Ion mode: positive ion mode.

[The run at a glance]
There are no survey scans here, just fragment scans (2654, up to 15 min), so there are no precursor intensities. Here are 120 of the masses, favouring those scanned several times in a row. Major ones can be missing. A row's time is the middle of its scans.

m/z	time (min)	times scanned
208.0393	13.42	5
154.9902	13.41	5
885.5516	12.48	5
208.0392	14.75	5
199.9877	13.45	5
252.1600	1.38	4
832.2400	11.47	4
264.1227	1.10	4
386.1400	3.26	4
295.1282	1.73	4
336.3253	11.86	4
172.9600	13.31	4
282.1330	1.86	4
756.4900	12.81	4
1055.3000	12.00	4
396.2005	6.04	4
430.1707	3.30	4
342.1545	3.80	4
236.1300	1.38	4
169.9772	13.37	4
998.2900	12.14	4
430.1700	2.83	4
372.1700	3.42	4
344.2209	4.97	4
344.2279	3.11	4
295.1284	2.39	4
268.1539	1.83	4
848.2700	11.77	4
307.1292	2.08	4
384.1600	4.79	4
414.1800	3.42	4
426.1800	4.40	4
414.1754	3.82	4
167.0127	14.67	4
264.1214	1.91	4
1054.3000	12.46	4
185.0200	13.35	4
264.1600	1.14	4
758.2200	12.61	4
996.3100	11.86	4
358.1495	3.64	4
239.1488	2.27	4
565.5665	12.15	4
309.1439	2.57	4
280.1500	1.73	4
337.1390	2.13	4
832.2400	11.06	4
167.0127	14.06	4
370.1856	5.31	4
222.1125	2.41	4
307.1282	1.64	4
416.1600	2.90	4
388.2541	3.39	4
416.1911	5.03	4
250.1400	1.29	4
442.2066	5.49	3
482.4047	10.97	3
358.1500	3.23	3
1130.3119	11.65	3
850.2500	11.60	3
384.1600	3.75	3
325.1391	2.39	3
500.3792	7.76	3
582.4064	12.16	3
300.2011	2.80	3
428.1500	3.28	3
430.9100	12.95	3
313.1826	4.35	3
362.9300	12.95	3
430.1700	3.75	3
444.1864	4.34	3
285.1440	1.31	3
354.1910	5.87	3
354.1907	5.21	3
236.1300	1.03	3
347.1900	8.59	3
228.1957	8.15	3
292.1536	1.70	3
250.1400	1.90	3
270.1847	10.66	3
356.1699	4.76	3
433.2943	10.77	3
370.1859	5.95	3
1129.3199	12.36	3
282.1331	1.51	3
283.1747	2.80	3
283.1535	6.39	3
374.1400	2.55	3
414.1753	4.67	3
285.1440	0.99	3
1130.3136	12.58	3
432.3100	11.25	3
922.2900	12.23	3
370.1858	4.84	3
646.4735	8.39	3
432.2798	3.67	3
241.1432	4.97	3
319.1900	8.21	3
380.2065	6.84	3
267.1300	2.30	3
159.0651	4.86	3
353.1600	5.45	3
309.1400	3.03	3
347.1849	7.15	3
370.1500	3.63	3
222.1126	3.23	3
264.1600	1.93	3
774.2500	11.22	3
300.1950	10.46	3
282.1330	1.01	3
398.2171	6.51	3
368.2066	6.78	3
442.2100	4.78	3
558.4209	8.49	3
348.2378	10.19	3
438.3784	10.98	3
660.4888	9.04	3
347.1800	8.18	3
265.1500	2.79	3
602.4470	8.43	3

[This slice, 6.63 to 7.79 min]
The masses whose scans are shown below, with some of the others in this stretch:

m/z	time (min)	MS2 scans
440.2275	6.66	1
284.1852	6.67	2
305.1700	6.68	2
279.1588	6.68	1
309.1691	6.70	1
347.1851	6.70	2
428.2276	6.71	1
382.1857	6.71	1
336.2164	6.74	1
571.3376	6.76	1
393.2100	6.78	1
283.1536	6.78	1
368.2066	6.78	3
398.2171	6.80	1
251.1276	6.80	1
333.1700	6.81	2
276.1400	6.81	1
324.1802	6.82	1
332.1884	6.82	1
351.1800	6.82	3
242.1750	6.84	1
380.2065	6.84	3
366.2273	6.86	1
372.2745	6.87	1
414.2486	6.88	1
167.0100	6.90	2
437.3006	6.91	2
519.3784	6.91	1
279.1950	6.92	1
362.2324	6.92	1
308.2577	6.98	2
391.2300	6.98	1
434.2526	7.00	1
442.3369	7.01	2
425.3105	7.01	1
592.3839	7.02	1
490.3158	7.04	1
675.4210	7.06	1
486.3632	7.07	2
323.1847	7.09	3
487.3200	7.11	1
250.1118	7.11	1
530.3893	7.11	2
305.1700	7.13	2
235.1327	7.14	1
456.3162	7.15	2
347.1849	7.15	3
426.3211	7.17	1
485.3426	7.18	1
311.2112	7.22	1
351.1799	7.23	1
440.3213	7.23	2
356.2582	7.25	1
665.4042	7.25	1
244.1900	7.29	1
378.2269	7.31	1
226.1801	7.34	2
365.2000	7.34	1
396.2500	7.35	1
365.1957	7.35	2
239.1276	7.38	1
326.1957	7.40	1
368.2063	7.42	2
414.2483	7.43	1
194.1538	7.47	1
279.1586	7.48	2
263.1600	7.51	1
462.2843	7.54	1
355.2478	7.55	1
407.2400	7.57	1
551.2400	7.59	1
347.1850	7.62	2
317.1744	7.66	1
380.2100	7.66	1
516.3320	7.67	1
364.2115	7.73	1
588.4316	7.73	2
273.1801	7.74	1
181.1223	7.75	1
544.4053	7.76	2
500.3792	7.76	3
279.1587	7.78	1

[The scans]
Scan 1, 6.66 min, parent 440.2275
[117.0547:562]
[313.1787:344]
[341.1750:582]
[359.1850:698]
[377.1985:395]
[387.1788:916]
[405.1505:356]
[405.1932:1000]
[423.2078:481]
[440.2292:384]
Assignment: Likely formula C22H30O8 ([M+NH4]+, ion C22H34NO8+). Estimated probability 0.96.
Assigned peaks:
117.0547 C5H9O3+
313.1787 C20H25O3+
341.1750 C21H25O4+
359.1850 C21H27O5+
387.1788 C22H27O6+ loss of 2 H2O + NH3
440.2292 C22H34NO8+ precursor

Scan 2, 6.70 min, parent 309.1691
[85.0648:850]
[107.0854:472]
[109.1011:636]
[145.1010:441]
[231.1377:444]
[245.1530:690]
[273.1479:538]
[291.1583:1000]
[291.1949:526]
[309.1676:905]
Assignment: The ion is C17H25O5+. Estimated probability 1.00.
Assigned peaks:
85.0648 C5H9O+
107.0854 C8H11+
109.1011 C8H13+
145.1010 C11H13+
231.1377 C15H19O2+ loss of C2H6O3
245.1530 C16H21O2+ loss of CH2O2 + H2O
273.1479 C17H21O3+ loss of 2 H2O
291.1583 C17H23O4+ loss of H2O
309.1676 C17H25O5+ precursor

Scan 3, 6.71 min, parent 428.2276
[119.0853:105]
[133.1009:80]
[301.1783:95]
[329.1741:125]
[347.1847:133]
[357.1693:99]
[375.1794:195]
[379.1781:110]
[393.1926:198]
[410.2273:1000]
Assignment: Best ion formula, uncertain: C21H34NO8+.

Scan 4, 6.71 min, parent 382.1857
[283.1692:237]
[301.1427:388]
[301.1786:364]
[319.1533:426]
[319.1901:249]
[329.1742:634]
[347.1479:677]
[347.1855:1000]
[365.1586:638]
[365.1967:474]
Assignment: Likely formula C19H24O7 ([M+NH4]+, ion C19H28NO7+). Estimated probability 0.92.
Assigned peaks:
301.1427 C18H21O4+
319.1533 C18H23O5+ loss of CH5NO2
347.1479 C19H23O6+ loss of H2O + NH3
365.1586 C19H25O7+ loss of NH3

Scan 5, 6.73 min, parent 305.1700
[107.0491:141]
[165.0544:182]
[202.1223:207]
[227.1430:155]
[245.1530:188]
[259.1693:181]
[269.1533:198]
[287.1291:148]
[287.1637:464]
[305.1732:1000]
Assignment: Fragments with one fitting formula: 107.0491 C7H7O+.

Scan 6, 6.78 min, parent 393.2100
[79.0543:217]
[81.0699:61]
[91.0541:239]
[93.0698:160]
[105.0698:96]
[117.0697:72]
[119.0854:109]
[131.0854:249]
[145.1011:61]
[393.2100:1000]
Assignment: Fragments with one fitting formula: 145.1011 C11H13+, 131.0854 C10H11+, 119.0854 C9H11+, 117.0697 C9H9+, 105.0698 C8H9+, 93.0698 C7H9+, 91.0541 C7H7+, 81.0699 C6H9+, 79.0543 C6H7+. Formula candidates: C18H33O9+, score 0.26.

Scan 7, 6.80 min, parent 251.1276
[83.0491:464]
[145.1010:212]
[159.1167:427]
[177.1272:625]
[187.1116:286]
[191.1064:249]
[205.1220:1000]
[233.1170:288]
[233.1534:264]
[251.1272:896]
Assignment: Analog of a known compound (CC(C(=O)O)=C1CCC2(C)CCC(=O)C(C)C2C1=O); mass difference -14.0157, -CH2. Likely C14H18O4, observed as [M+H]+. Treat the relationship as a lead only.
Assigned peaks:
83.0491 C5H7O+
145.1010 C11H13+
159.1167 C12H15+ loss of C2H4O4
177.1272 C12H17O+ loss of C2H2O3
187.1116 C13H15O+ loss of CH2O2 + H2O
191.1064 C12H15O2+ loss of C2H4O2
205.1220 C13H17O2+ loss of CH2O2
233.1170 C14H17O3+ loss of H2O
251.1272 C14H19O4+ precursor

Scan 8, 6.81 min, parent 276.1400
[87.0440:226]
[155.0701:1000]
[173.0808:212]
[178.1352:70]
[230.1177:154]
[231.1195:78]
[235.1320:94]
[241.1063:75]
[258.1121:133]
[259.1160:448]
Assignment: Unassigned.

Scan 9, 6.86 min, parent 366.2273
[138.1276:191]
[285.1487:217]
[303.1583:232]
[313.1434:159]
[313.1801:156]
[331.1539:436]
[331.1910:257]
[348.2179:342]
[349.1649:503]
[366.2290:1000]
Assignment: Best ion formula, uncertain: C20H32NO5+. Estimated probability 0.69.
Assigned peaks:
138.1276 C9H16N+
285.1487 C18H21O3+
303.1583 C18H23O4+
313.1801 C20H25O3+ loss of 2 H2O + NH3
331.1910 C20H27O4+ loss of H2O + NH3
348.2179 C20H30NO4+ loss of H2O
366.2290 C20H32NO5+ precursor

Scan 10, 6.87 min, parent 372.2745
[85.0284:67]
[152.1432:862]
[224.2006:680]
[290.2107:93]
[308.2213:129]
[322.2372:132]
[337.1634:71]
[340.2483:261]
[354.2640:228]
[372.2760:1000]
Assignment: Likely formula C20H37NO5 ([M+H]+, ion C20H38NO5+). Estimated probability 0.87.
Assigned peaks:
85.0284 C4H5O2+
152.1432 C10H18N+
224.2006 C14H26NO+
290.2107 C18H28NO2+
308.2213 C18H30NO3+
322.2372 C19H32NO3+
340.2483 C19H34NO4+ loss of CH4O
354.2640 C20H36NO4+ loss of H2O
372.2760 C20H38NO5+ precursor

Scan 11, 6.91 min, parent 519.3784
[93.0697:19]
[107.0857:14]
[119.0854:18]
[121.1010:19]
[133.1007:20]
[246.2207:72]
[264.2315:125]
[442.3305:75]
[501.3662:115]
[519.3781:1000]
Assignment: The ion is C30H51N2O5+. Estimated probability 0.99.
Assigned peaks:
93.0697 C7H9+
107.0857 C8H11+
119.0854 C9H11+
121.1010 C9H13+
133.1007 C10H13+
246.2207 C17H28N+
264.2315 C17H30NO+
442.3305 C28H44NO3+ loss of C2H7NO2
501.3662 C30H49N2O4+ loss of H2O
519.3781 C30H51N2O5+ precursor

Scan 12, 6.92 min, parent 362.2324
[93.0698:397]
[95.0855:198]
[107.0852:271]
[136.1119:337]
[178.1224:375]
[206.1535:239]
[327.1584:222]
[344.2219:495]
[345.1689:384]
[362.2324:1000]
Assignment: Likely formula C21H31NO4 ([M+H]+, ion C21H32NO4+). Estimated probability 0.82.
Assigned peaks:
93.0698 C7H9+
95.0855 C7H11+
107.0852 C8H11+
136.1119 C9H14N+
178.1224 C11H16NO+
206.1535 C13H20NO+
344.2219 C21H30NO3+ loss of H2O
362.2324 C21H32NO4+ precursor

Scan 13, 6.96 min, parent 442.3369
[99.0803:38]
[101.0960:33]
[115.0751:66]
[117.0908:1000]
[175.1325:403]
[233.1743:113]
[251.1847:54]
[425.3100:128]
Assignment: [M+NH4]+ of C21H44O8, probably PPG (7), CC(O)COC(C)COC(C)COC(C)COC(C)COC(C)COC(C)CO. Estimated probability 0.76. Likely class: Organooxygen compounds.
Candidates for C21H44O8 [M+NH4]+, with the chance of each:
76% PPG (7), CC(O)COC(C)COC(C)COC(C)COC(C)COC(C)COC(C)CO
4% CC(O)COCC(C)OCC(C)OCC(C)OCC(C)OCC(C)OCC(C)O
20% something else
Assigned peaks:
115.0751 C6H11O2+
117.0908 C6H13O2+
175.1325 C9H19O3+
233.1743 C12H25O4+
251.1847 C12H27O5+
425.3100 C21H45O8+ loss of NH3

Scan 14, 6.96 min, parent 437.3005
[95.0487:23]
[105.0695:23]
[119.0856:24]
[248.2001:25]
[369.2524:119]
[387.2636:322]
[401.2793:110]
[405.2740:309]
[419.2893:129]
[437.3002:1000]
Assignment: Likely formula C24H40N2O5 ([M+H]+, ion C24H41N2O5+). Estimated probability 0.97.
Assigned peaks:
95.0487 C6H7O+
105.0695 C8H9+
119.0856 C9H11+
248.2001 C16H26NO+
369.2524 C23H33N2O2+
387.2636 C23H35N2O3+
401.2793 C24H37N2O3+ loss of 2 H2O
405.2740 C23H37N2O4+ loss of CH4O
419.2893 C24H39N2O4+ loss of H2O
437.3002 C24H41N2O5+ precursor

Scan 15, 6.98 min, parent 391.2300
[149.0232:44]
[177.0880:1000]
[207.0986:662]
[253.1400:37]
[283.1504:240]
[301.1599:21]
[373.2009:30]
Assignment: Likely Hexa(methoxymethyl)melamine, COCN(COC)c1nc(N(COC)COC)nc(N(COC)COC)n1 or a close isomer (C15H30N6O6, [M+H]+). Estimated probability 0.82.
Candidates for C15H30N6O6 [M+H]+, with the chance of each:
41% Hexa(methoxymethyl)melamine, COCN(COC)c1nc(N(COC)COC)nc(N(COC)COC)n1
59% something else
Assigned peaks:
149.0232 C8H5O3+
177.0880 C7H9N6+
207.0986 C8H11N6O+

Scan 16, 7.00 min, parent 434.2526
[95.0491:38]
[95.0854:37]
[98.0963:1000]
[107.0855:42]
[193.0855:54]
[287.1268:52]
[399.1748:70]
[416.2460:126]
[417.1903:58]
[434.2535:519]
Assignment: Likely formula C24H35NO6 ([M+H]+, ion C24H36NO6+). Estimated probability 0.87.
Candidates for C24H35NO6 [M+H]+, with the chance of each:
11% CC1=CC2OC(=O)C(CN3CCCCC3)C2C(OC(=O)C(C)C)CC(C)(O)C=CC1=O
89% something else
Assigned peaks:
98.0963 C6H12N+
107.0855 C8H11+
193.0855 C11H13O3+
287.1268 C17H19O4+
434.2535 C24H36NO6+ precursor

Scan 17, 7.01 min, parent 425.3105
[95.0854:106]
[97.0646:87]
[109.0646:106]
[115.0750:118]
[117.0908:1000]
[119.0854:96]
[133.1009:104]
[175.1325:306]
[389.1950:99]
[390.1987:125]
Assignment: Elutes with scan 13, and the two masses fit one molecule, C21H44O8, as [M+NH4]+ there and [M+H]+ here. Likely PPG (7), CC(O)COC(C)COC(C)COC(C)COC(C)COC(C)COC(C)CO or a close isomer (C21H44O8, [M+H]+). Estimated probability 0.78. Likely class: Organooxygen compounds.
Candidates for C21H44O8 [M+H]+, with the chance of each:
29% PPG (7), CC(O)COC(C)COC(C)COC(C)COC(C)COC(C)COC(C)CO
5% CC(O)COCC(C)OCC(C)OCC(C)OCC(C)OCC(C)OCC(C)O
4% OCCCOCCCOCCCOCCCOCCCOCCCOCCCO
62% something else
Assigned peaks:
95.0854 C7H11+
97.0646 C6H9O+
109.0646 C7H9O+
115.0750 C6H11O2+
117.0908 C6H13O2+
119.0854 C9H11+
133.1009 C10H13+
175.1325 C9H19O3+

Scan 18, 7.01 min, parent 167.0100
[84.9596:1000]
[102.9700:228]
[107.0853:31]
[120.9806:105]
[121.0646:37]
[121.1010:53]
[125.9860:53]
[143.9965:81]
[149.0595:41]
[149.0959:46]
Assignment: Reads as calcium adduct ion (CaC3H8N2O2Na+). Estimated probability 0.86.

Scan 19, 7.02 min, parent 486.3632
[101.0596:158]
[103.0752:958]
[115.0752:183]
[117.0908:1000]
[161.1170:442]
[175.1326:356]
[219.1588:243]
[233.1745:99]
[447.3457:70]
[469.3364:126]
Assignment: Likely formula C23H48O9 ([M+NH4]+, ion C23H52NO9+). Estimated probability 0.99.
Assigned peaks:
101.0596 C5H9O2+
103.0752 C5H11O2+
115.0752 C6H11O2+
117.0908 C6H13O2+
161.1170 C8H17O3+
175.1326 C9H19O3+
219.1588 C11H23O4+
233.1745 C12H25O4+
469.3364 C23H49O9+ loss of NH3

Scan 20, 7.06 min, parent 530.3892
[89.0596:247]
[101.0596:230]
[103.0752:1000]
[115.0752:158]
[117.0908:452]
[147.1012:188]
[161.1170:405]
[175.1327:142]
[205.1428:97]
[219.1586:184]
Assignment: Likely formula C25H52O10 ([M+NH4]+, ion C25H56NO10+). Estimated probability 0.97.
Assigned peaks:
89.0596 C4H9O2+
101.0596 C5H9O2+
103.0752 C5H11O2+
115.0752 C6H11O2+
117.0908 C6H13O2+
147.1012 C7H15O3+
161.1170 C8H17O3+
175.1327 C9H19O3+
205.1428 C10H21O4+
219.1586 C11H23O4+

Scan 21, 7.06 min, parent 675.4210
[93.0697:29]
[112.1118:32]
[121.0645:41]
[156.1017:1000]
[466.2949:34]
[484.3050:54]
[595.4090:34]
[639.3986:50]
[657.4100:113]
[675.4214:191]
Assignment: Losses from the precursor: H2O to 657.4100. Formula candidates: C37H59N2O9+, score 0.53. If right, neutral C37H58N2O9, [M+H]+. If C37H59N2O9+: fragments: 657.4100 C37H57N2O8+, 639.3986 C37H55N2O7+, 484.3050 C29H42NO5+, 156.1017 C8H14NO2+, 121.0645 C8H9O+.

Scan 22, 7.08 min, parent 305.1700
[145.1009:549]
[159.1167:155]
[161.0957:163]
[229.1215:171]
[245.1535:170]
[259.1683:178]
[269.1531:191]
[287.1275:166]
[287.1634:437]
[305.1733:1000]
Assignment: Reads as calcium adduct ion (CaC13H31NO2S+). Estimated probability 0.53.

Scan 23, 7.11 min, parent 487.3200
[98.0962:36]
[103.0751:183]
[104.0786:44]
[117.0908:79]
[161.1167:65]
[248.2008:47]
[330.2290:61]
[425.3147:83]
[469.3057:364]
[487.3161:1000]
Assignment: Fragments with one fitting formula: 117.0908 C6H13O2+, 103.0751 C5H11O2+, 98.0962 C6H12N+.

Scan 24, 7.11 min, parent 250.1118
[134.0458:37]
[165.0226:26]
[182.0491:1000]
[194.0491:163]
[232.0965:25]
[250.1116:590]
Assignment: [M+H]+ of C11H15N5S; best candidate, uncertain: N-(3-methylbut-2-enyl)-2-methylsulfanyl-7H-purin-6-amine, CSc1nc(NCC=C(C)C)c2[nH]cnc2n1. Estimated probability 0.61.
Candidates for C11H15N5S [M+H]+, with the chance of each:
61% N-(3-methylbut-2-enyl)-2-methylsulfanyl-7H-purin-6-amine, CSc1nc(NCC=C(C)C)c2[nH]cnc2n1
39% something else
Assigned peaks:
182.0491 C6H8N5S+ loss of C5H8
194.0491 C7H8N5S+ loss of C4H8
250.1116 C11H16N5S+ precursor

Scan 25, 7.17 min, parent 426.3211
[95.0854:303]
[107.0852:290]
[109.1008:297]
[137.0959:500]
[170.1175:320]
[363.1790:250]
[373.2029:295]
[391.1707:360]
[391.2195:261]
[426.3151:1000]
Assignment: Fragments with one fitting formula: 170.1175 C9H16NO2+, 137.0959 C9H13O+, 109.1008 C8H13+, 107.0852 C8H11+, 95.0854 C7H11+.

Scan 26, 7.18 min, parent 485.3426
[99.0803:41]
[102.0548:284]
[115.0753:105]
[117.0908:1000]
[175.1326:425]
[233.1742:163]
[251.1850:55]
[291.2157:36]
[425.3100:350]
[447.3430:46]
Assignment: Best ion formula, uncertain: C22H49N2O9+. Estimated probability 0.53.
Assigned peaks:
99.0803 C6H11O+
102.0548 C4H8NO2+
115.0753 C6H11O2+
117.0908 C6H13O2+
175.1326 C9H19O3+
233.1742 C12H25O4+
251.1850 C12H27O5+
425.3100 C21H45O8+ loss of CH4N2O

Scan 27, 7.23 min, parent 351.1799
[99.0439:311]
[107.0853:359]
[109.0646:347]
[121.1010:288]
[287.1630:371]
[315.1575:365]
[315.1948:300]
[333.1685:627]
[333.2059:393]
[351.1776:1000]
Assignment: Likely formula C19H26O6 ([M+H]+, ion C19H27O6+). Estimated probability 0.86.
Assigned peaks:
99.0439 C5H7O2+
107.0853 C8H11+
109.0646 C7H9O+
121.1010 C9H13+
287.1630 C18H23O3+ loss of CH2O2 + H2O
315.1575 C19H23O4+ loss of 2 H2O
333.1685 C19H25O5+ loss of H2O
351.1776 C19H27O6+ precursor

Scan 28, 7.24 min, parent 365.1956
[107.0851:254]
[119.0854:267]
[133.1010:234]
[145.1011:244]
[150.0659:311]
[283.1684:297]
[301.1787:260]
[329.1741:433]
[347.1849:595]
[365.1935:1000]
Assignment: Likely formula C20H28O6 ([M+H]+, ion C20H29O6+). Estimated probability 0.83.
Assigned peaks:
107.0851 C8H11+
119.0854 C9H11+
133.1010 C10H13+
145.1011 C11H13+
283.1684 C19H23O2+
301.1787 C19H25O3+ loss of CH2O2 + H2O
329.1741 C20H25O4+ loss of 2 H2O
347.1849 C20H27O5+ loss of H2O
365.1935 C20H29O6+ precursor

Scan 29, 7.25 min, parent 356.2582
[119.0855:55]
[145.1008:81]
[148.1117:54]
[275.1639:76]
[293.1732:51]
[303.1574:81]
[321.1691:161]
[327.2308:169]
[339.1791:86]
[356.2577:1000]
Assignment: Likely formula C23H33NO2 ([M+H]+, ion C23H34NO2+). Estimated probability 0.78.
Assigned peaks:
119.0855 C9H11+
145.1008 C11H13+
148.1117 C10H14N+
327.2308 C22H31O2+ loss of CH3N
356.2577 C23H34NO2+ precursor

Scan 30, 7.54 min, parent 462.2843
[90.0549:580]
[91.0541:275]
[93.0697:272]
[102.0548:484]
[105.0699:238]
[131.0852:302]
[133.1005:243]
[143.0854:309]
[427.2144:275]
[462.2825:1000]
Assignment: The ion is C26H40NO6+. Estimated probability 0.99.
Assigned peaks:
90.0549 C3H8NO2+
91.0541 C7H7+
93.0697 C7H9+
102.0548 C4H8NO2+
105.0699 C8H9+
131.0852 C10H11+
133.1005 C10H13+
143.0854 C11H11+
462.2825 C26H40NO6+ precursor

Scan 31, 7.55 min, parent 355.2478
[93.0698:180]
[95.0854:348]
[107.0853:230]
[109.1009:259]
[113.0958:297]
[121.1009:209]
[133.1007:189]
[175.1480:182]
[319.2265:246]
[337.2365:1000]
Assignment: Likely formula C20H34O5 ([M+H]+, ion C20H35O5+). Estimated probability 0.82.
Assigned peaks:
93.0698 C7H9+
95.0854 C7H11+
107.0853 C8H11+
109.1009 C8H13+
113.0958 C7H13O+
121.1009 C9H13+
133.1007 C10H13+
175.1480 C13H19+
319.2265 C20H31O3+ loss of 2 H2O
337.2365 C20H33O4+ loss of H2O

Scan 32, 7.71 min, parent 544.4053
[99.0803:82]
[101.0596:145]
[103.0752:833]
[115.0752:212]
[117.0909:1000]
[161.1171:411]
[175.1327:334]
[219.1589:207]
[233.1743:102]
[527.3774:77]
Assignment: Likely formula C26H54O10 ([M+NH4]+, ion C26H58NO10+). Estimated probability 0.99.
Candidates for C26H54O10 [M+NH4]+, with the chance of each:
15% CC(O)COC(C)COC(C)COC(C)COC(C)COC(C)COC(C)COC(C)COCCO (in silico)
5% CCOCC(O)COC(C)COC(C)COC(C)COC(C)COC(C)COC(C)COC(C)CO
5% CC(CO)OCC(C)OCC(C)OCC(C)OCC(C)OCC(C)OCC(C)OCC(C)OCCO (in silico)
75% something else
Assigned peaks:
99.0803 C6H11O+
101.0596 C5H9O2+
103.0752 C5H11O2+
115.0752 C6H11O2+
117.0909 C6H13O2+
161.1171 C8H17O3+
175.1327 C9H19O3+
219.1589 C11H23O4+
233.1743 C12H25O4+
527.3774 C26H55O10+ loss of NH3

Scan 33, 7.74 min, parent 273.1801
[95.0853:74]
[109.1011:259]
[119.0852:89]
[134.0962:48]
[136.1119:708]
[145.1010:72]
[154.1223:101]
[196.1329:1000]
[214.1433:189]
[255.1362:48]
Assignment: Likely formula C13H21NO4 ([M+NH4]+, ion C13H25N2O4+). Estimated probability 0.94.
Assigned peaks:
95.0853 C7H11+
109.1011 C8H13+
119.0852 C9H11+
134.0962 C9H12N+
136.1119 C9H14N+
145.1010 C11H13+
154.1223 C9H16NO+
196.1329 C11H18NO2+ loss of C2H7NO2
214.1433 C11H20NO3+ loss of C2H5NO

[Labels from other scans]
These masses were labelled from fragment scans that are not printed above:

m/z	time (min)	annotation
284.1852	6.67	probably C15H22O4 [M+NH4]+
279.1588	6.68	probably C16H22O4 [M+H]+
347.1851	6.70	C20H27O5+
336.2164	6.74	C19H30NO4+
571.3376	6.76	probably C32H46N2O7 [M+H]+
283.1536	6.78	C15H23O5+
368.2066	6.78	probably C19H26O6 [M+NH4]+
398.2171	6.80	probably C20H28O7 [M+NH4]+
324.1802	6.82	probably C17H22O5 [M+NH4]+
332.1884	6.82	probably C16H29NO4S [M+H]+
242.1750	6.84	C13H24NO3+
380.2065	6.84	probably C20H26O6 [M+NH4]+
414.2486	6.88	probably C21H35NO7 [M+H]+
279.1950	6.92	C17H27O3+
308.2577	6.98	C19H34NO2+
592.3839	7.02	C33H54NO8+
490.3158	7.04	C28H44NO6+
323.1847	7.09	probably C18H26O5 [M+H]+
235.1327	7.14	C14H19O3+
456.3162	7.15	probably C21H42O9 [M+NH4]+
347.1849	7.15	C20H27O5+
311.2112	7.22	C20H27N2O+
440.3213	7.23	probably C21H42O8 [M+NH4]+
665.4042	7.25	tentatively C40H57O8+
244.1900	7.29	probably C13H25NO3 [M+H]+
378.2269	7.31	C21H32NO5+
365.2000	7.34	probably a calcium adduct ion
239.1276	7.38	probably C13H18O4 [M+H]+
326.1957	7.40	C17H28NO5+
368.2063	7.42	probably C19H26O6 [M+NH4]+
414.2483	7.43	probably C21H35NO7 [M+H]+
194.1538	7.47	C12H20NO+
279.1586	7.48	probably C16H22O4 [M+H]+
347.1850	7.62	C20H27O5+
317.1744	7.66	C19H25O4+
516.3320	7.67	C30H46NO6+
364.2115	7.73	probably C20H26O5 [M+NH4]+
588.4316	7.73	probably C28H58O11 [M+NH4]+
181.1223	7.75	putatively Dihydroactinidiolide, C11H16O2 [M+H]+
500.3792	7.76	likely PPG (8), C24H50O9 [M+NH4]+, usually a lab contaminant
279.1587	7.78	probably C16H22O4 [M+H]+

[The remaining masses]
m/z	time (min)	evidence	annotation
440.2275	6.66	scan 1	probably C22H30O8 [M+NH4]+
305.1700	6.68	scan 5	unlabelled
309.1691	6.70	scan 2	C17H25O5+
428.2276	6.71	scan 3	tentatively C21H34NO8+
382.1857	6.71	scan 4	probably C19H24O7 [M+NH4]+
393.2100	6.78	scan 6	unlabelled
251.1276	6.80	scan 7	probably C14H18O4 [M+H]+
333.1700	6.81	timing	probably [M+H-H2O]+ of the molecule that gives 368.2066 (C19H26O6)
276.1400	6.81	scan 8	unlabelled
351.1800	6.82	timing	probably [M+H]+ of the molecule that gives 368.2066 (C19H26O6)
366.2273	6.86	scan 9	tentatively C20H32NO5+
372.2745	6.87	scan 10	probably C20H37NO5 [M+H]+
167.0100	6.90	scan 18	probably a calcium adduct ion
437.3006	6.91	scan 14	probably C24H40N2O5 [M+H]+
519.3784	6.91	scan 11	C30H51N2O5+
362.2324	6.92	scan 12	probably C21H31NO4 [M+H]+
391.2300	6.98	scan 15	likely Hexa(methoxymethyl)melamine or an isomer, C15H30N6O6 [M+H]+, usually a lab contaminant
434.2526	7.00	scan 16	probably C24H35NO6 [M+H]+
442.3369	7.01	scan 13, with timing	probably [M+NH4]+ of the molecule that gives 425.3105 (likely PPG (7) or an isomer), usually a lab contaminant
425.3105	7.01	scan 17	likely PPG (7) or an isomer, C21H44O8 [M+H]+, usually a lab contaminant
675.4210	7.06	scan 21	unlabelled
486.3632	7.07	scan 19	probably C23H48O9 [M+NH4]+
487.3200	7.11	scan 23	unlabelled
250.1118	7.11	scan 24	tentatively N-(3-methylbut-2-enyl)-2-methylsulfanyl-7H-purin-6-amine, C11H15N5S [M+H]+
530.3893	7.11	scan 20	probably C25H52O10 [M+NH4]+
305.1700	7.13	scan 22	probably a calcium adduct ion
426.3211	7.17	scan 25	unlabelled
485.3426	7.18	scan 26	tentatively C22H49N2O9+
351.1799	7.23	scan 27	probably C19H26O6 [M+H]+
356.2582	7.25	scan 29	probably C23H33NO2 [M+H]+
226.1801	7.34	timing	probably [M+H-H2O]+ of the molecule that gives 244.1900 (C13H25NO3)
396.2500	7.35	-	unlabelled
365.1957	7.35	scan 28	probably C20H28O6 [M+H]+
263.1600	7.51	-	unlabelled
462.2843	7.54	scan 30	C26H40NO6+
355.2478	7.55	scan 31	probably C20H34O5 [M+H]+
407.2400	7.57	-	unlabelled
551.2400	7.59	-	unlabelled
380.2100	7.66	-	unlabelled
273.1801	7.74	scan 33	probably C13H21NO4 [M+NH4]+
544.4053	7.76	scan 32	probably C26H54O10 [M+NH4]+

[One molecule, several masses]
- At 6.78 min, 3 masses probably come from one molecule, C19H26O6: 368.2066 [M+NH4]+, 351.1800 [M+H]+ and 333.1700 [M+H-H2O]+.
- At 7.01 min, 2 masses probably come from one molecule, likely PPG (7) or an isomer (C21H44O8), usually a lab contaminant: 425.3105 [M+H]+ and 442.3369 [M+NH4]+.
- At 7.29 min, 2 masses probably come from one molecule, C13H25NO3: 244.1900 [M+H]+ and 226.1801 [M+H-H2O]+.